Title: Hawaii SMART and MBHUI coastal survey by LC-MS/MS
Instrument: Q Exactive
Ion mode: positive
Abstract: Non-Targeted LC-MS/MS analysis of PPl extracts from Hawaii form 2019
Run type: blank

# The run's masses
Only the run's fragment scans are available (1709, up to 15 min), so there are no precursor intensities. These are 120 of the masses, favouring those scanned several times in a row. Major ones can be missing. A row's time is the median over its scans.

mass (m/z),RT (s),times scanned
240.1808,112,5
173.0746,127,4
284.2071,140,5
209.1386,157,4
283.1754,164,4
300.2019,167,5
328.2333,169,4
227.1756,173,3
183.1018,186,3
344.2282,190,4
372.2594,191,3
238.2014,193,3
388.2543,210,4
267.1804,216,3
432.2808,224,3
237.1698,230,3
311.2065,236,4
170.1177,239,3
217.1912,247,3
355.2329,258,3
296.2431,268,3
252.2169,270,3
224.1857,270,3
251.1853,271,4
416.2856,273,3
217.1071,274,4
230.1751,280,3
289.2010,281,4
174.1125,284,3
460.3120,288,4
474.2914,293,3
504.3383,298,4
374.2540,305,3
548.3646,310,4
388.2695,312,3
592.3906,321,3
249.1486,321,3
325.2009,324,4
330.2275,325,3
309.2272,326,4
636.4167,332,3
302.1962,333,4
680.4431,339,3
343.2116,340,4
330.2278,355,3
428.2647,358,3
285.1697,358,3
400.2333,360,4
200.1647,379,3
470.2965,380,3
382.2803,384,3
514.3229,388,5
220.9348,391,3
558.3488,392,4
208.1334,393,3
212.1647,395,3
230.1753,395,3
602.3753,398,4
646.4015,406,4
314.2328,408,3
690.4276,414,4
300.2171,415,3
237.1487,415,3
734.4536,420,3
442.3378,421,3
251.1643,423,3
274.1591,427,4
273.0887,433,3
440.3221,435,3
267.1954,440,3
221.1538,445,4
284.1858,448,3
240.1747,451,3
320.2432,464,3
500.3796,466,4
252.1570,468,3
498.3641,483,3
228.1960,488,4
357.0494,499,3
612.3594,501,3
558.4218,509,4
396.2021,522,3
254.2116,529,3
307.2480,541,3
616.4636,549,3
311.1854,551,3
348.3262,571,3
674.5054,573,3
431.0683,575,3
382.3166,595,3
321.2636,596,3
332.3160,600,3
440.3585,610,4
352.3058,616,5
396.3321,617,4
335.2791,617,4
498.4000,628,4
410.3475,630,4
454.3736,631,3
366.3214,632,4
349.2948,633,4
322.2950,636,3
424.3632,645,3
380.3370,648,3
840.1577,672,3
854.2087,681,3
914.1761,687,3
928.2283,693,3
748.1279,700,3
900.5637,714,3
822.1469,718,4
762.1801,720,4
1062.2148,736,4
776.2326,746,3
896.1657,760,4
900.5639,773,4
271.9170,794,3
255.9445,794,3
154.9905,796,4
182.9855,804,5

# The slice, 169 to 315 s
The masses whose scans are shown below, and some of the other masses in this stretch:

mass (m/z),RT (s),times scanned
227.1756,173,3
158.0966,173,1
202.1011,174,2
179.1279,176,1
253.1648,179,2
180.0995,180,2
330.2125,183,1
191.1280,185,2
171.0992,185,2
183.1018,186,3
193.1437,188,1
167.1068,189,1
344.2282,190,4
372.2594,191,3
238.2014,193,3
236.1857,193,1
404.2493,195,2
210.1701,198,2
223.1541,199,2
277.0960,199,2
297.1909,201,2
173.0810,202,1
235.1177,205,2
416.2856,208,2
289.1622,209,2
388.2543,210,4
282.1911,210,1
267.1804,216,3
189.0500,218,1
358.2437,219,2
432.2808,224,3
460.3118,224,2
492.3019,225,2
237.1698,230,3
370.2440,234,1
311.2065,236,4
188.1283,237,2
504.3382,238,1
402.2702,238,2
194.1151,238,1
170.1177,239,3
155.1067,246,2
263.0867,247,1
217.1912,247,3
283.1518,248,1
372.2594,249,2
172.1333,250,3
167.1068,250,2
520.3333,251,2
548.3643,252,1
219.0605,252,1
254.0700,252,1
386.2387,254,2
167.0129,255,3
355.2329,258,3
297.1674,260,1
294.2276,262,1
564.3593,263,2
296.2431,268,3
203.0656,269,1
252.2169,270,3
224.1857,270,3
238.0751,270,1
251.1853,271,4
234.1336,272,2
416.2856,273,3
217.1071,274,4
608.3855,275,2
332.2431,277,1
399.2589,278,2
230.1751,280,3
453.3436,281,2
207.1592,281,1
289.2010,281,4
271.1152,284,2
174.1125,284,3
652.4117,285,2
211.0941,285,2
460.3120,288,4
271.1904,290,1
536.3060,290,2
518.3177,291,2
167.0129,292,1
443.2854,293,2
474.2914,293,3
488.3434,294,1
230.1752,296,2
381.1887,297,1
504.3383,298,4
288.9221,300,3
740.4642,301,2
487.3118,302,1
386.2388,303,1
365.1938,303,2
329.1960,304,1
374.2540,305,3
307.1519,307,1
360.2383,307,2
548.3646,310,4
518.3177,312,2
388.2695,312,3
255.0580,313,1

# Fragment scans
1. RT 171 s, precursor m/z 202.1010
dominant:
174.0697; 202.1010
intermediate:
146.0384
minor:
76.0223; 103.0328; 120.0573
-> Ion C8H16N3OS+, likely [M+H]+ of C8H15N3OS; structure open.
Peaks: m/z 146.0384 C4H8N3OS+ (loss of C4H8) | m/z 174.0697 C6H12N3OS+ (loss of C2H4) | m/z 202.1010 precursor
Ranked candidates for C8H15N3OS [M+H]+: CCN=c1sn(CC)c(=O)n1CC (in silico), p=0.07 | CCn1c(=O)n(CC)n(CC)c1=S (in silico), p=0.04 | something else, p=0.89

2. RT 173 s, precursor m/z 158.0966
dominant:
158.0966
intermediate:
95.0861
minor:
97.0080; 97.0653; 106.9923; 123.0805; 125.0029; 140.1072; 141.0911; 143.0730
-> Ion formula probably C11H12N+.

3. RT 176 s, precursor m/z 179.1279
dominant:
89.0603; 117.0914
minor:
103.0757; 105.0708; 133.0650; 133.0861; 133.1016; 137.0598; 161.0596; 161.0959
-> [M+H]+ of C8H18O4; a weak lead is 2-[2-(2-Ethoxyethoxy)ethoxy]ethanol, CCOCCOCCOCCO or something close to it. Likely class: Organooxygen compounds.
Peaks: m/z 89.0603 C4H9O2+ (loss of C4H10O2) | m/z 103.0757 C5H11O2+ (loss of C3H8O2) | m/z 117.0914 C6H13O2+ (loss of C2H6O2) | m/z 133.0861 C6H13O3+ (loss of C2H6O)
Ranked candidates for C8H18O4 [M+H]+: 2-[2-(2-Ethoxyethoxy)ethoxy]ethanol, CCOCCOCCOCCO, p=0.27 | something else, p=0.73

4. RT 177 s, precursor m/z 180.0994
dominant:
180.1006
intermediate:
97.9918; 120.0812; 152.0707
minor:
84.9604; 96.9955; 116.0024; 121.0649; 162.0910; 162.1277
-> No annotation.

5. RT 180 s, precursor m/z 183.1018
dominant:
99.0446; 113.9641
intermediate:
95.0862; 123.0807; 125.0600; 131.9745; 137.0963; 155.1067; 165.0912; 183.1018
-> Ion C10H15O3+, likely [M+H]+ of C10H14O3; structure open.
Peaks: m/z 95.0862 C7H11+ (loss of C3H4O3) | m/z 99.0446 C5H7O2+ (loss of C5H8O) | m/z 123.0807 C8H11O+ (loss of C2H4O2) | m/z 125.0600 C7H9O2+ (loss of C3H6O) | m/z 137.0963 C9H13O+ (loss of CH2O2) | m/z 155.1067 C9H15O2+ (loss of CO) | m/z 165.0912 C10H13O2+ (loss of H2O) | m/z 183.1018 precursor

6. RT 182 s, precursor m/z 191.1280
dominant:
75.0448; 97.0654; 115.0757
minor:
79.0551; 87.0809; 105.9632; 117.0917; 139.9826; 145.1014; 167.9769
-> The ion is C9H19O4+.
Peaks: m/z 75.0448 C3H7O2+ (loss of C6H12O2) | m/z 79.0551 C6H7+ | m/z 87.0809 C5H11O+ (loss of C4H8O3) | m/z 97.0654 C6H9O+ | m/z 115.0757 C6H11O2+ (loss of C3H8O2) | m/z 117.0917 C6H13O2+ (loss of C3H6O2)

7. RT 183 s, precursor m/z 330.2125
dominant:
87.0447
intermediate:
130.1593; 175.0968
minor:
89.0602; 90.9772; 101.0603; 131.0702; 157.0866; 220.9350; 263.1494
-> Small ions: 130.1593 C8H20N+, 101.0603 C5H9O2+, 87.0447 C4H7O2+.

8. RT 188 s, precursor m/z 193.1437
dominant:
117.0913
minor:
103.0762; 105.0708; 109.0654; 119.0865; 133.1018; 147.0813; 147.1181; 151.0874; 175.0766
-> Ion C9H21O4+, likely [M+H]+ of C9H20O4; structure open.
Peaks: m/z 103.0762 C5H11O2+ (loss of C4H10O2) | m/z 105.0708 C8H9+ | m/z 109.0654 C7H9O+ | m/z 117.0913 C6H13O2+ (loss of C3H8O2)

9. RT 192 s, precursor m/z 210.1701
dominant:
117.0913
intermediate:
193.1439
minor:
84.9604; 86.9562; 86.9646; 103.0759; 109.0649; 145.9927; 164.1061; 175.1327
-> Ion C9H24NO4+, likely [M+NH4]+ of C9H20O4; structure open.
Peaks: m/z 109.0649 C7H9O+ | m/z 117.0913 C6H13O2+ | m/z 175.1327 C9H19O3+ (loss of H2O + NH3) | m/z 193.1439 C9H21O4+ (loss of NH3)
Ranked candidates for C9H20O4 [M+NH4]+: 1-[2-(2-hydroxypropoxy)propoxy]propan-2-ol, CC(O)COCC(C)OCC(C)O, p=0.12 | 3-[3-(3-hydroxypropoxy)propoxy]propan-1-ol, OCCCOCCCOCCCO, p=0.08 | something else, p=0.80

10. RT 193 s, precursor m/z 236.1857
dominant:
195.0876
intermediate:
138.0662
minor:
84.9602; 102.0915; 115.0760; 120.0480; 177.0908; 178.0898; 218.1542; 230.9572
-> No annotation.

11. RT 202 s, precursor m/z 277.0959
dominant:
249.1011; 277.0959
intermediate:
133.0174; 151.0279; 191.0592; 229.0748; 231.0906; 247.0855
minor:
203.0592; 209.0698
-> Probably not a sample metabolite as such: calcium adduct ion, CaC10H21O6+.

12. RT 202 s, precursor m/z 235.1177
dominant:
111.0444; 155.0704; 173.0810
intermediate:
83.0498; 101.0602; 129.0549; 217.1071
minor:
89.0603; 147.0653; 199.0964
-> [M+H]+ of C10H18O6; best candidate, uncertain: 6-[2-(2-hydroxyethoxy)ethoxy]-6-oxohexanoic acid, O=C(O)CCCCC(=O)OCCOCCO. Likely class: Hydroxy acids and derivatives.
Peaks: m/z 83.0498 C5H7O+ (loss of C5H12O5) | m/z 89.0603 C4H9O2+ (loss of C6H10O4) | m/z 101.0602 C5H9O2+ (loss of C5H10O4) | m/z 111.0444 C6H7O2+ | m/z 129.0549 C6H9O3+ (loss of C4H10O3) | m/z 147.0653 C6H11O4+ (loss of C4H8O2) | m/z 155.0704 C8H11O3+ | m/z 173.0810 C8H13O4+ (loss of C2H6O2) | m/z 199.0964 C10H15O4+ (loss of 2 H2O) | m/z 217.1071 C10H17O5+ (loss of H2O)
Ranked candidates for C10H18O6 [M+H]+: 6-[2-(2-hydroxyethoxy)ethoxy]-6-oxohexanoic acid, O=C(O)CCCCC(=O)OCCOCCO, p=0.53 | bis(2-hydroxyethyl) hexanedioate, O=C(CCCCC(=O)OCCO)OCCO, p=0.18 | something else, p=0.29

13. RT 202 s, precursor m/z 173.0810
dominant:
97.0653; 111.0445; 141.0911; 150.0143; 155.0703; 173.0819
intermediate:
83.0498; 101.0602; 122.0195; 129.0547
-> The ion is C8H13O4+. May be an in-source fragment.
Peaks: m/z 83.0498 C5H7O+ (loss of C3H6O3) | m/z 97.0653 C6H9O+ (loss of C2H4O3) | m/z 101.0602 C5H9O2+ (loss of C3H4O2) | m/z 111.0445 C6H7O2+ (loss of C2H6O2) | m/z 129.0547 C6H9O3+ (loss of C2H4O) | m/z 155.0703 C8H11O3+ (loss of H2O) | m/z 173.0819 precursor

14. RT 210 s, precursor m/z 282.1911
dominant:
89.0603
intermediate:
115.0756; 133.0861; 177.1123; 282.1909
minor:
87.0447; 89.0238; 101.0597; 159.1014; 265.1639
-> Likely 18-Crown-6, C1COCCOCCOCCOCCOCCO1 (C12H24O6, [M+NH4]+). Likely class: Organooxygen compounds.
Peaks: m/z 87.0447 C4H7O2+ | m/z 89.0238 C3H5O3+ | m/z 89.0603 C4H9O2+ (loss of C8H19NO4) | m/z 115.0756 C6H11O2+ | m/z 133.0861 C6H13O3+ (loss of C6H15NO3) | m/z 177.1123 C8H17O4+ (loss of C4H11NO2) | m/z 282.1909 precursor
Ranked candidates for C12H24O6 [M+NH4]+: 18-Crown-6, C1COCCOCCOCCOCCOCCO1, p=0.78 | something else, p=0.22

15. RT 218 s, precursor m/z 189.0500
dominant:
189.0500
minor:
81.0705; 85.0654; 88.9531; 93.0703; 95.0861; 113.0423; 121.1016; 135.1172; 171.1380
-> No annotation.

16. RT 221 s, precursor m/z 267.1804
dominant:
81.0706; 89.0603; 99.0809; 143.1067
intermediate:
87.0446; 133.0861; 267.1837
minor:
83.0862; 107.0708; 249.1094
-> Ion C12H27O6+, likely [M+H]+ of C12H26O6; structure open.
Peaks: m/z 81.0706 C6H9+ | m/z 83.0862 C6H11+ | m/z 87.0446 C4H7O2+ | m/z 89.0603 C4H9O2+ (loss of C8H18O4) | m/z 99.0809 C6H11O+ | m/z 107.0708 C4H11O3+ (loss of C8H16O3) | m/z 133.0861 C6H13O3+ (loss of C6H14O3) | m/z 143.1067 C8H15O2+ | m/z 267.1837 precursor

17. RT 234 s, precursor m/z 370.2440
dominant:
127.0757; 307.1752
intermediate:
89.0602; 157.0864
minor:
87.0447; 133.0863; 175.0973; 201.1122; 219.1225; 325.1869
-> Ion C16H36NO8+, likely [M+NH4]+ of C16H32O8; structure open.
Peaks: m/z 87.0447 C4H7O2+ | m/z 89.0602 C4H9O2+ | m/z 127.0757 C7H11O2+ | m/z 133.0863 C6H13O3+ | m/z 157.0864 C8H13O3+ | m/z 175.0973 C8H15O4+ | m/z 201.1122 C10H17O4+ | m/z 307.1752 C14H27O7+ | m/z 325.1869 C14H29O8+ (loss of C2H7N)

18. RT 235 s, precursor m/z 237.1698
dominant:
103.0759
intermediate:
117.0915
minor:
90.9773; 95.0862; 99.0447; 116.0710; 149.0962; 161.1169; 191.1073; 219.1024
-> Ion C11H25O5+, likely [M+H]+ of C11H24O5; structure open.
Peaks: m/z 95.0862 C7H11+ | m/z 99.0447 C5H7O2+ | m/z 103.0759 C5H11O2+ (loss of C6H14O3) | m/z 117.0915 C6H13O2+ (loss of C5H12O3) | m/z 149.0962 C10H13O+ | m/z 161.1169 C8H17O3+ (loss of C3H8O2)

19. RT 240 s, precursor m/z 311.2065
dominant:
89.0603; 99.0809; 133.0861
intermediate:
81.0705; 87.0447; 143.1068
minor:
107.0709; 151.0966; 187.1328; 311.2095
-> Ion C14H31O7+, likely [M+H]+ of C14H30O7; structure open.
Peaks: m/z 81.0705 C6H9+ | m/z 87.0447 C4H7O2+ | m/z 89.0603 C4H9O2+ | m/z 99.0809 C6H11O+ | m/z 107.0709 C4H11O3+ | m/z 133.0861 C6H13O3+ (loss of C8H18O4) | m/z 143.1068 C8H15O2+ | m/z 151.0966 C6H15O4+ (loss of C8H16O3) | m/z 311.2095 precursor

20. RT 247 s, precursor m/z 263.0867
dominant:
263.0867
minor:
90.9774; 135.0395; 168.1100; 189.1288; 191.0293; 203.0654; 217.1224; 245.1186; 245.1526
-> Precursor loses C2H4O2 to 203.0654.

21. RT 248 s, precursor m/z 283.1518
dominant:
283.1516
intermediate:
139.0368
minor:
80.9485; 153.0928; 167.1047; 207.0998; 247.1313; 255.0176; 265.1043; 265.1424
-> Ion C13H24NaO5+, likely [M+Na]+ of C13H24O5; structure open.
Peaks: m/z 139.0368 C5H8NaO3+ (loss of C8H16O2) | m/z 167.1047 C8H16NaO2+ (loss of C5H8O3) | m/z 207.0998 C10H16NaO3+ (loss of C3H8O2) | m/z 265.1424 C13H22NaO4+ (loss of H2O) | m/z 283.1516 precursor

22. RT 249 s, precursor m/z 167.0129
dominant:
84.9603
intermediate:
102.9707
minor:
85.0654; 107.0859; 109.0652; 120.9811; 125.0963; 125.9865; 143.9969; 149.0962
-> Reads as inorganic or metal-containing ion.

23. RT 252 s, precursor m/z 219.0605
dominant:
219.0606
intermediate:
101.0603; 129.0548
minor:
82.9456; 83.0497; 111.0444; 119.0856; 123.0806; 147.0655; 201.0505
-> Precursor loses H2O to 201.0505. Candidate ion formulas, none certain: C7H11N2O6+, score 0.82. The first would be C7H10N2O6 as [M+H]+. If C7H11N2O6+: fragments: 201.0505 C7H9N2O5+, 147.0655 C6H11O4+, 129.0548 C6H9O3+, 111.0444 C6H7O2+, 101.0603 C5H9O2+, 83.0497 C5H7O+.

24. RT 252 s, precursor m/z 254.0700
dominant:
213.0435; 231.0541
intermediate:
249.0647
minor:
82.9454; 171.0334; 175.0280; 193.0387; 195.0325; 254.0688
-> Reads as metal adduct ion.

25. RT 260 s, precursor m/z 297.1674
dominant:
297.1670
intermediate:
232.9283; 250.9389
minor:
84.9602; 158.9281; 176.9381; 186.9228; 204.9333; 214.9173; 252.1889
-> Reads as inorganic or metal-containing ion.

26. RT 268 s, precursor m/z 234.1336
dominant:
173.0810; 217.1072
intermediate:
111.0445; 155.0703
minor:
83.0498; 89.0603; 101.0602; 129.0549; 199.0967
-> The ion is C10H20NO5+.
Peaks: m/z 83.0498 C5H7O+ (loss of C5H13NO4) | m/z 101.0602 C5H9O2+ (loss of C5H11NO3) | m/z 111.0445 C6H7O2+ | m/z 129.0549 C6H9O3+ (loss of C4H11NO2) | m/z 155.0703 C8H11O3+ | m/z 173.0810 C8H13O4+ (loss of C2H7NO) | m/z 199.0967 C10H15O4+ (loss of H2O + NH3) | m/z 217.1072 C10H17O5+ (loss of NH3)

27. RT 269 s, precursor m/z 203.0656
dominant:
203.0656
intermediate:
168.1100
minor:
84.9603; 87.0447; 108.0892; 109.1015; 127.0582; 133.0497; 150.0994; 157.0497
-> Small ions: 87.0447 C4H7O2+.

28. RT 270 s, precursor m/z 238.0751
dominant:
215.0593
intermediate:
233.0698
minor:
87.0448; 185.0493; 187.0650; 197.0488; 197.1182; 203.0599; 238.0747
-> Reads as metal adduct ion.

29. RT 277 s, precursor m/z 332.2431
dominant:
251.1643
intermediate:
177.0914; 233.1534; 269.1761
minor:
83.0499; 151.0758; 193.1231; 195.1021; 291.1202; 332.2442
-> Ion C17H34NO5+, likely [M+NH4]+ of C17H30O5; structure open.
Peaks: m/z 83.0499 C5H7O+ | m/z 151.0758 C9H11O2+ | m/z 177.0914 C11H13O2+ | m/z 233.1534 C15H21O2+ | m/z 251.1643 C15H23O3+ | m/z 269.1761 C15H25O4+ | m/z 332.2442 precursor

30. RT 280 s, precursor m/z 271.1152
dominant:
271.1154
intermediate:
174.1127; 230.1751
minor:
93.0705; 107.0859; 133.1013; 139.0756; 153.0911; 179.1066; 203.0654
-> Ion formula probably C11H20NaO6+.
Peaks: m/z 93.0705 C7H9+ | m/z 107.0859 C8H11+ | m/z 133.1013 C10H13+ | m/z 139.0756 C8H11O2+ | m/z 153.0911 C9H13O2+ | m/z 179.1066 C11H15O2+ | m/z 271.1154 precursor

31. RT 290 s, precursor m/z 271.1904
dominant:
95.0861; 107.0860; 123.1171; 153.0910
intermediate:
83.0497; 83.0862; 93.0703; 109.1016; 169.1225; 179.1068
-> The ion is C15H27O4+.
Peaks: m/z 83.0497 C5H7O+ (loss of C10H20O3) | m/z 83.0862 C6H11+ (loss of C9H16O4) | m/z 93.0703 C7H9+ (loss of C8H18O4) | m/z 95.0861 C7H11+ (loss of C8H16O4) | m/z 107.0860 C8H11+ (loss of C7H16O4) | m/z 109.1016 C8H13+ (loss of C7H14O4) | m/z 123.1171 C9H15+ (loss of C6H12O4) | m/z 153.0910 C9H13O2+ (loss of C6H14O2) | m/z 169.1225 C10H17O2+ (loss of C5H10O2)

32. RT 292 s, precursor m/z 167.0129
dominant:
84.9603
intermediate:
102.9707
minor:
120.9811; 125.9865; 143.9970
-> Reads as inorganic or metal-containing ion.

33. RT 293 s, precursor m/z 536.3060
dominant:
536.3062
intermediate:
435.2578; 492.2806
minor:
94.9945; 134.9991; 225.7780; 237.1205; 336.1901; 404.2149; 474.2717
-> Ion formula probably C24H43N5NaO7+.
Peaks: m/z 435.2578 C20H36N4NaO5+ (loss of C4H7NO2) | m/z 492.2806 C22H39N5NaO6+ (loss of C2H4O) | m/z 536.3062 precursor

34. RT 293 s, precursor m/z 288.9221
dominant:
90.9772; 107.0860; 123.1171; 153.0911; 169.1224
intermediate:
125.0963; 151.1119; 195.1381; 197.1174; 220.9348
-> Unknown.

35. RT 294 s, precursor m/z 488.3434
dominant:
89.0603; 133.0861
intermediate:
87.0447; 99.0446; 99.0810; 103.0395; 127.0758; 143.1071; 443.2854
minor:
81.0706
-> Ion C22H50NO10+, likely [M+NH4]+ of C22H46O10; structure open. Likely class: Organooxygen compounds.
Peaks: m/z 81.0706 C6H9+ | m/z 87.0447 C4H7O2+ | m/z 89.0603 C4H9O2+ | m/z 99.0446 C5H7O2+ | m/z 99.0810 C6H11O+ | m/z 103.0395 C4H7O3+ | m/z 127.0758 C7H11O2+ | m/z 133.0861 C6H13O3+ | m/z 143.1071 C8H15O2+ | m/z 443.2854 C20H43O10+ (loss of C2H7N)

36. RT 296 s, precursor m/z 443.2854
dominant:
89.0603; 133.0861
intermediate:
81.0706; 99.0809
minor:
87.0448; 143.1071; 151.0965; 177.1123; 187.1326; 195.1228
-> Ion C20H43O10+, likely [M+H]+ of C20H42O10; structure open. Likely class: Organooxygen compounds.
Peaks: m/z 81.0706 C6H9+ | m/z 87.0448 C4H7O2+ | m/z 89.0603 C4H9O2+ | m/z 99.0809 C6H11O+ | m/z 133.0861 C6H13O3+ | m/z 143.1071 C8H15O2+ | m/z 151.0965 C6H15O4+ | m/z 177.1123 C8H17O4+ | m/z 187.1326 C10H19O3+ | m/z 195.1228 C8H19O5+
Ranked candidates for C20H42O10 [M+H]+: CCC(CO)(COCCOCCOCCO)COCCOCCOCCOCCO (in silico), p=0.08 | CCC(COCCOCCO)(COCCOCCO)COCCOCCOCCO, p=0.07 | CCC(O)COCCOCCOCCOCCOCCOCCOCCOCCO, p=0.04 | OCCOCCOCCOCCOCCCCC(O)COCCOCCOCCO (in silico), p=0.03 | something else, p=0.78

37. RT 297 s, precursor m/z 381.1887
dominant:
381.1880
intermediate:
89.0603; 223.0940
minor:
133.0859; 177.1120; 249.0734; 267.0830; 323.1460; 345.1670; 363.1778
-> Candidate ion formulas, none certain: C18H30NaO7+, score 0.71; C16H33N2O4S2+, score 0.19. The first would be C18H30O7 as [M+Na]+. If C18H30NaO7+: assigned product ions: 363.1778 C18H28NaO6+, 323.1460 C15H24NaO6+, 249.0734 C11H14NaO5+, 223.0940 C10H16NaO4+, 177.1120 C8H17O4+, 133.0859 C6H13O3+, 89.0603 C4H9O2+.

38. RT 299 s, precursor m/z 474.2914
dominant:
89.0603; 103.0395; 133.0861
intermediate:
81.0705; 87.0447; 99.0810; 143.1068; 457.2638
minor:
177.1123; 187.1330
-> Ion C20H44NO11+, likely [M+NH4]+ of C20H40O11; structure open.
Peaks: m/z 81.0705 C6H9+ | m/z 87.0447 C4H7O2+ | m/z 89.0603 C4H9O2+ | m/z 99.0810 C6H11O+ | m/z 103.0395 C4H7O3+ | m/z 133.0861 C6H13O3+ | m/z 143.1068 C8H15O2+ | m/z 177.1123 C8H17O4+ | m/z 187.1330 C10H19O3+ | m/z 457.2638 C20H41O11+ (loss of NH3)

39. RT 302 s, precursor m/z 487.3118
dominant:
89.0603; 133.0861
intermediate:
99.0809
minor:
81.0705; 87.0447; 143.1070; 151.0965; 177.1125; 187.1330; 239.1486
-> Ion C22H47O11+, likely [M+H]+ of C22H46O11; structure open. Likely class: Organooxygen compounds.
Peaks: m/z 81.0705 C6H9+ | m/z 87.0447 C4H7O2+ | m/z 89.0603 C4H9O2+ | m/z 99.0809 C6H11O+ | m/z 133.0861 C6H13O3+ | m/z 143.1070 C8H15O2+ | m/z 151.0965 C6H15O4+ | m/z 177.1125 C8H17O4+ | m/z 187.1330 C10H19O3+ | m/z 239.1486 C10H23O6+

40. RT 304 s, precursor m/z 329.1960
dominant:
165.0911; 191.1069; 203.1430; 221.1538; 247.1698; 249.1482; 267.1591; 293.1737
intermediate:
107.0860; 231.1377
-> Ion C17H29O6+, likely [M+H]+ of C17H28O6; structure open.
Peaks: m/z 107.0860 C8H11+ | m/z 165.0911 C10H13O2+ (loss of C7H16O4) | m/z 203.1430 C14H19O+ | m/z 221.1538 C14H21O2+ (loss of C3H8O4) | m/z 231.1377 C15H19O2+ | m/z 247.1698 C16H23O2+ | m/z 249.1482 C15H21O3+ | m/z 267.1591 C15H23O4+ (loss of C2H6O2)

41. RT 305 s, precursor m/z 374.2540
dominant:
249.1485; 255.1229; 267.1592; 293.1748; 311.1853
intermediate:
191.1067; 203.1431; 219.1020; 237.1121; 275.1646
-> Probably not a sample metabolite as such: calcium adduct ion, CaC14H39N4O3Na+.

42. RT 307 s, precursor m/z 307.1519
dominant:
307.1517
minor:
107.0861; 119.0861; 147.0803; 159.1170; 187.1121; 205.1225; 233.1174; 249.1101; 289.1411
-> Ion C15H24NaO5+, likely [M+Na]+ of C15H24O5; structure open.
Peaks: m/z 107.0861 C8H11+ | m/z 119.0861 C9H11+ (loss of C6H13NaO5) | m/z 147.0803 C10H11O+ | m/z 159.1170 C12H15+ | m/z 187.1121 C13H15O+ | m/z 205.1225 C13H17O2+ | m/z 233.1174 C14H17O3+ | m/z 249.1101 C12H18NaO4+ (loss of C3H6O) | m/z 289.1411 C15H22NaO4+ (loss of H2O) | m/z 307.1517 precursor

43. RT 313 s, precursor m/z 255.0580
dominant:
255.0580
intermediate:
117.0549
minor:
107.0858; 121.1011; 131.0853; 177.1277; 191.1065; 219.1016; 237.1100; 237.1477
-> Small ions: 117.0549 C5H9O3+.

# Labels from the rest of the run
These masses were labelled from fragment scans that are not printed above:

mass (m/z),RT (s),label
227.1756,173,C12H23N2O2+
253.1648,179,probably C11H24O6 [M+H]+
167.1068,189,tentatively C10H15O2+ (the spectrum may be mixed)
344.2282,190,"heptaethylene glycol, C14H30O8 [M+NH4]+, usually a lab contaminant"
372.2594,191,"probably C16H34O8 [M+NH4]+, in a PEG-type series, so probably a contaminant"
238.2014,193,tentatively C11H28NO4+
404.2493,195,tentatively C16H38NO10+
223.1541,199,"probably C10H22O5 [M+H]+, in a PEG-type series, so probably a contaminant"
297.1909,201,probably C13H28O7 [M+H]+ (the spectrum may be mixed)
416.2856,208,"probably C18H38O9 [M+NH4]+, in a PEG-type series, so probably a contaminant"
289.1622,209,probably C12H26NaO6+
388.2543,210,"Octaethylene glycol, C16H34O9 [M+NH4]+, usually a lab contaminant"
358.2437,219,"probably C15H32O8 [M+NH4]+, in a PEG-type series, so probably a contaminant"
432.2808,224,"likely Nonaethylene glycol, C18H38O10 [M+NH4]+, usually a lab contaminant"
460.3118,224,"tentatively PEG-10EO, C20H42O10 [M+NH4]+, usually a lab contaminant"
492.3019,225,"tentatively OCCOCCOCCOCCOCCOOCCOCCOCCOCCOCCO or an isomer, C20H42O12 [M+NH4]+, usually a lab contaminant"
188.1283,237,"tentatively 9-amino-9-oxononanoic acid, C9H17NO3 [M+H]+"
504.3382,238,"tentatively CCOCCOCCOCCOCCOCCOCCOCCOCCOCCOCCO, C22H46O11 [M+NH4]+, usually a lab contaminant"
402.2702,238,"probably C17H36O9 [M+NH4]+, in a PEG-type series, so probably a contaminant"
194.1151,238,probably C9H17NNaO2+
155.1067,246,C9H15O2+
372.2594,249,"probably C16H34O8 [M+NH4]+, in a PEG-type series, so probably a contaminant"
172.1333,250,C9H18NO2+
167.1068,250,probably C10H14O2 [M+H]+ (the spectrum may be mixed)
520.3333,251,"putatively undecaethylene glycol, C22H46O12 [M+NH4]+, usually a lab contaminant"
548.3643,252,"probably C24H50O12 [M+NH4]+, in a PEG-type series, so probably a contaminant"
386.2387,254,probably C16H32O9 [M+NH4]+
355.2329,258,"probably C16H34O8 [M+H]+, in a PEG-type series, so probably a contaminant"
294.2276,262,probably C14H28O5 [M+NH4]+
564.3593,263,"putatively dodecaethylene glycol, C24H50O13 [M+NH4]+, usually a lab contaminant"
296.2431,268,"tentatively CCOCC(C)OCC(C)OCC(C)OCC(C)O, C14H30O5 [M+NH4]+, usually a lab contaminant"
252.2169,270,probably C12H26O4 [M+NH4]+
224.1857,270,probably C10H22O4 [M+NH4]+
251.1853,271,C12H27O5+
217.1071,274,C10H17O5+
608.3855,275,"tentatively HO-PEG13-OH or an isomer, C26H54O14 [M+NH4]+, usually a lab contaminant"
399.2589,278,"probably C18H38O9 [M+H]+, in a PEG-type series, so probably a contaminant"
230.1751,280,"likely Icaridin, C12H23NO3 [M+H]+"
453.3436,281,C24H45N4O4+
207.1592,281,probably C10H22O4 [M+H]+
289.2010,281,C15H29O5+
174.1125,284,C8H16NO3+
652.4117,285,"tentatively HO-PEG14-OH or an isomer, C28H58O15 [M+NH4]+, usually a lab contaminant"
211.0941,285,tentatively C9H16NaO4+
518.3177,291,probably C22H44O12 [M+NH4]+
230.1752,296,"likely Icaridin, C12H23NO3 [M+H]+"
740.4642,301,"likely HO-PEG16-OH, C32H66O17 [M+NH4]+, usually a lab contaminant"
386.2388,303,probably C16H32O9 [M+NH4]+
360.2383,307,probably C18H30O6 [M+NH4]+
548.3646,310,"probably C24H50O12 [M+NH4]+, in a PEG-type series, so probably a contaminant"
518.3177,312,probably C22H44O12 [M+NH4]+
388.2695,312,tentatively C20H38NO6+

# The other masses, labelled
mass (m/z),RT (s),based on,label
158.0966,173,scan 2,tentatively C11H12N+
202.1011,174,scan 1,probably C8H15N3OS [M+H]+
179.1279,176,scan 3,"tentatively 2-[2-(2-Ethoxyethoxy)ethoxy]ethanol or an isomer, C8H18O4 [M+H]+, usually a lab contaminant"
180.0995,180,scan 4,not assigned
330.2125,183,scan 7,not assigned
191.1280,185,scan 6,C9H19O4+
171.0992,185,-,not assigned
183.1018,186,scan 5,probably C10H14O3 [M+H]+
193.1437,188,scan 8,probably C9H20O4 [M+H]+
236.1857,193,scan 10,not assigned
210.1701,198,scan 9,probably C9H20O4 [M+NH4]+
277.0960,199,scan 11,probably a calcium adduct ion
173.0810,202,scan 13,C8H13O4+
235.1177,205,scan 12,"tentatively 6-[2-(2-hydroxyethoxy)ethoxy]-6-oxohexanoic acid, C10H18O6 [M+H]+, usually a lab contaminant"
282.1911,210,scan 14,"likely 18-Crown-6, C12H24O6 [M+NH4]+, usually a lab contaminant"
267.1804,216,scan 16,"probably C12H26O6 [M+H]+, in a PEG-type series, so probably a contaminant"
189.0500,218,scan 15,not assigned
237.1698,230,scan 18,probably C11H24O5 [M+H]+
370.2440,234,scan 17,probably C16H32O8 [M+NH4]+
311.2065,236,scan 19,"probably C14H30O7 [M+H]+, in a PEG-type series, so probably a contaminant"
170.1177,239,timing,probably [M+H-H2O]+ of the molecule that gives 188.1283 (tentatively 9-amino-9-oxononanoic acid)
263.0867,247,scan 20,not assigned
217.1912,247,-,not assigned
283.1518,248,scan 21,probably C13H24O5 [M+Na]+
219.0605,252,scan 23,not assigned
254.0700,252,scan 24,probably a metal adduct ion
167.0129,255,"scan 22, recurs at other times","probably an inorganic or metal-containing ion (perhaps background, or a peak's tail)"
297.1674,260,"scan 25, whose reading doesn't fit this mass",not assigned
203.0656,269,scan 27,not assigned
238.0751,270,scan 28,probably a metal adduct ion
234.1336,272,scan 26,C10H20NO5+
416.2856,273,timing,"probably [M+NH4]+ of the molecule that gives 399.2589 (C18H38O9), in a PEG-type series, so probably a contaminant"
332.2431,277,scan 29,probably C17H30O5 [M+NH4]+
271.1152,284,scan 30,tentatively C11H20NaO6+
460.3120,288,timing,"probably [M+NH4]+ of the molecule that gives 443.2854 (C20H42O10), in a PEG-type series, so probably a contaminant"
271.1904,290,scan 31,C15H27O4+
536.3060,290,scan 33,tentatively C24H43N5NaO7+
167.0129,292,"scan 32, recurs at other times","probably an inorganic or metal-containing ion (perhaps background, or a peak's tail)"
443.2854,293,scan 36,"probably C20H42O10 [M+H]+, in a PEG-type series, so probably a contaminant"
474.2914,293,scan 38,probably C20H40O11 [M+NH4]+
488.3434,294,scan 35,probably C22H46O10 [M+NH4]+
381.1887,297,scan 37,not assigned
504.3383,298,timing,"probably [M+NH4]+ of the molecule that gives 487.3118 (C22H46O11), in a PEG-type series, so probably a contaminant"
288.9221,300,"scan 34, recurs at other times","not assigned (perhaps background, or a peak's tail)"
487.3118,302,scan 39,"probably C22H46O11 [M+H]+, in a PEG-type series, so probably a contaminant"
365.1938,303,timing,probably [M+Na]+ of the molecule that gives 360.2383 (C18H30O6)
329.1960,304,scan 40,probably C17H28O6 [M+H]+
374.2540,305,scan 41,probably a calcium adduct ion
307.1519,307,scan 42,probably C15H24O5 [M+Na]+
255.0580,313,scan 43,not assigned

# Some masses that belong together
- At 237 s, 2 masses probably come from one molecule, tentatively 9-amino-9-oxononanoic acid (C9H17NO3): 188.1283 [M+H]+ and 170.1177 [M+H-H2O]+.
- At 278 s, 2 masses probably come from one molecule, C18H38O9, in a PEG-type series, so probably a contaminant: 399.2589 [M+H]+ and 416.2856 [M+NH4]+.
- At 293 s, 2 masses probably come from one molecule, C20H42O10, in a PEG-type series, so probably a contaminant: 443.2854 [M+H]+ and 460.3120 [M+NH4]+.
- At 302 s, 2 masses probably come from one molecule, C22H46O11, in a PEG-type series, so probably a contaminant: 487.3118 [M+H]+ and 504.3383 [M+NH4]+.
- At 307 s, 2 masses probably come from one molecule, C18H30O6: 360.2383 [M+NH4]+ and 365.1938 [M+Na]+.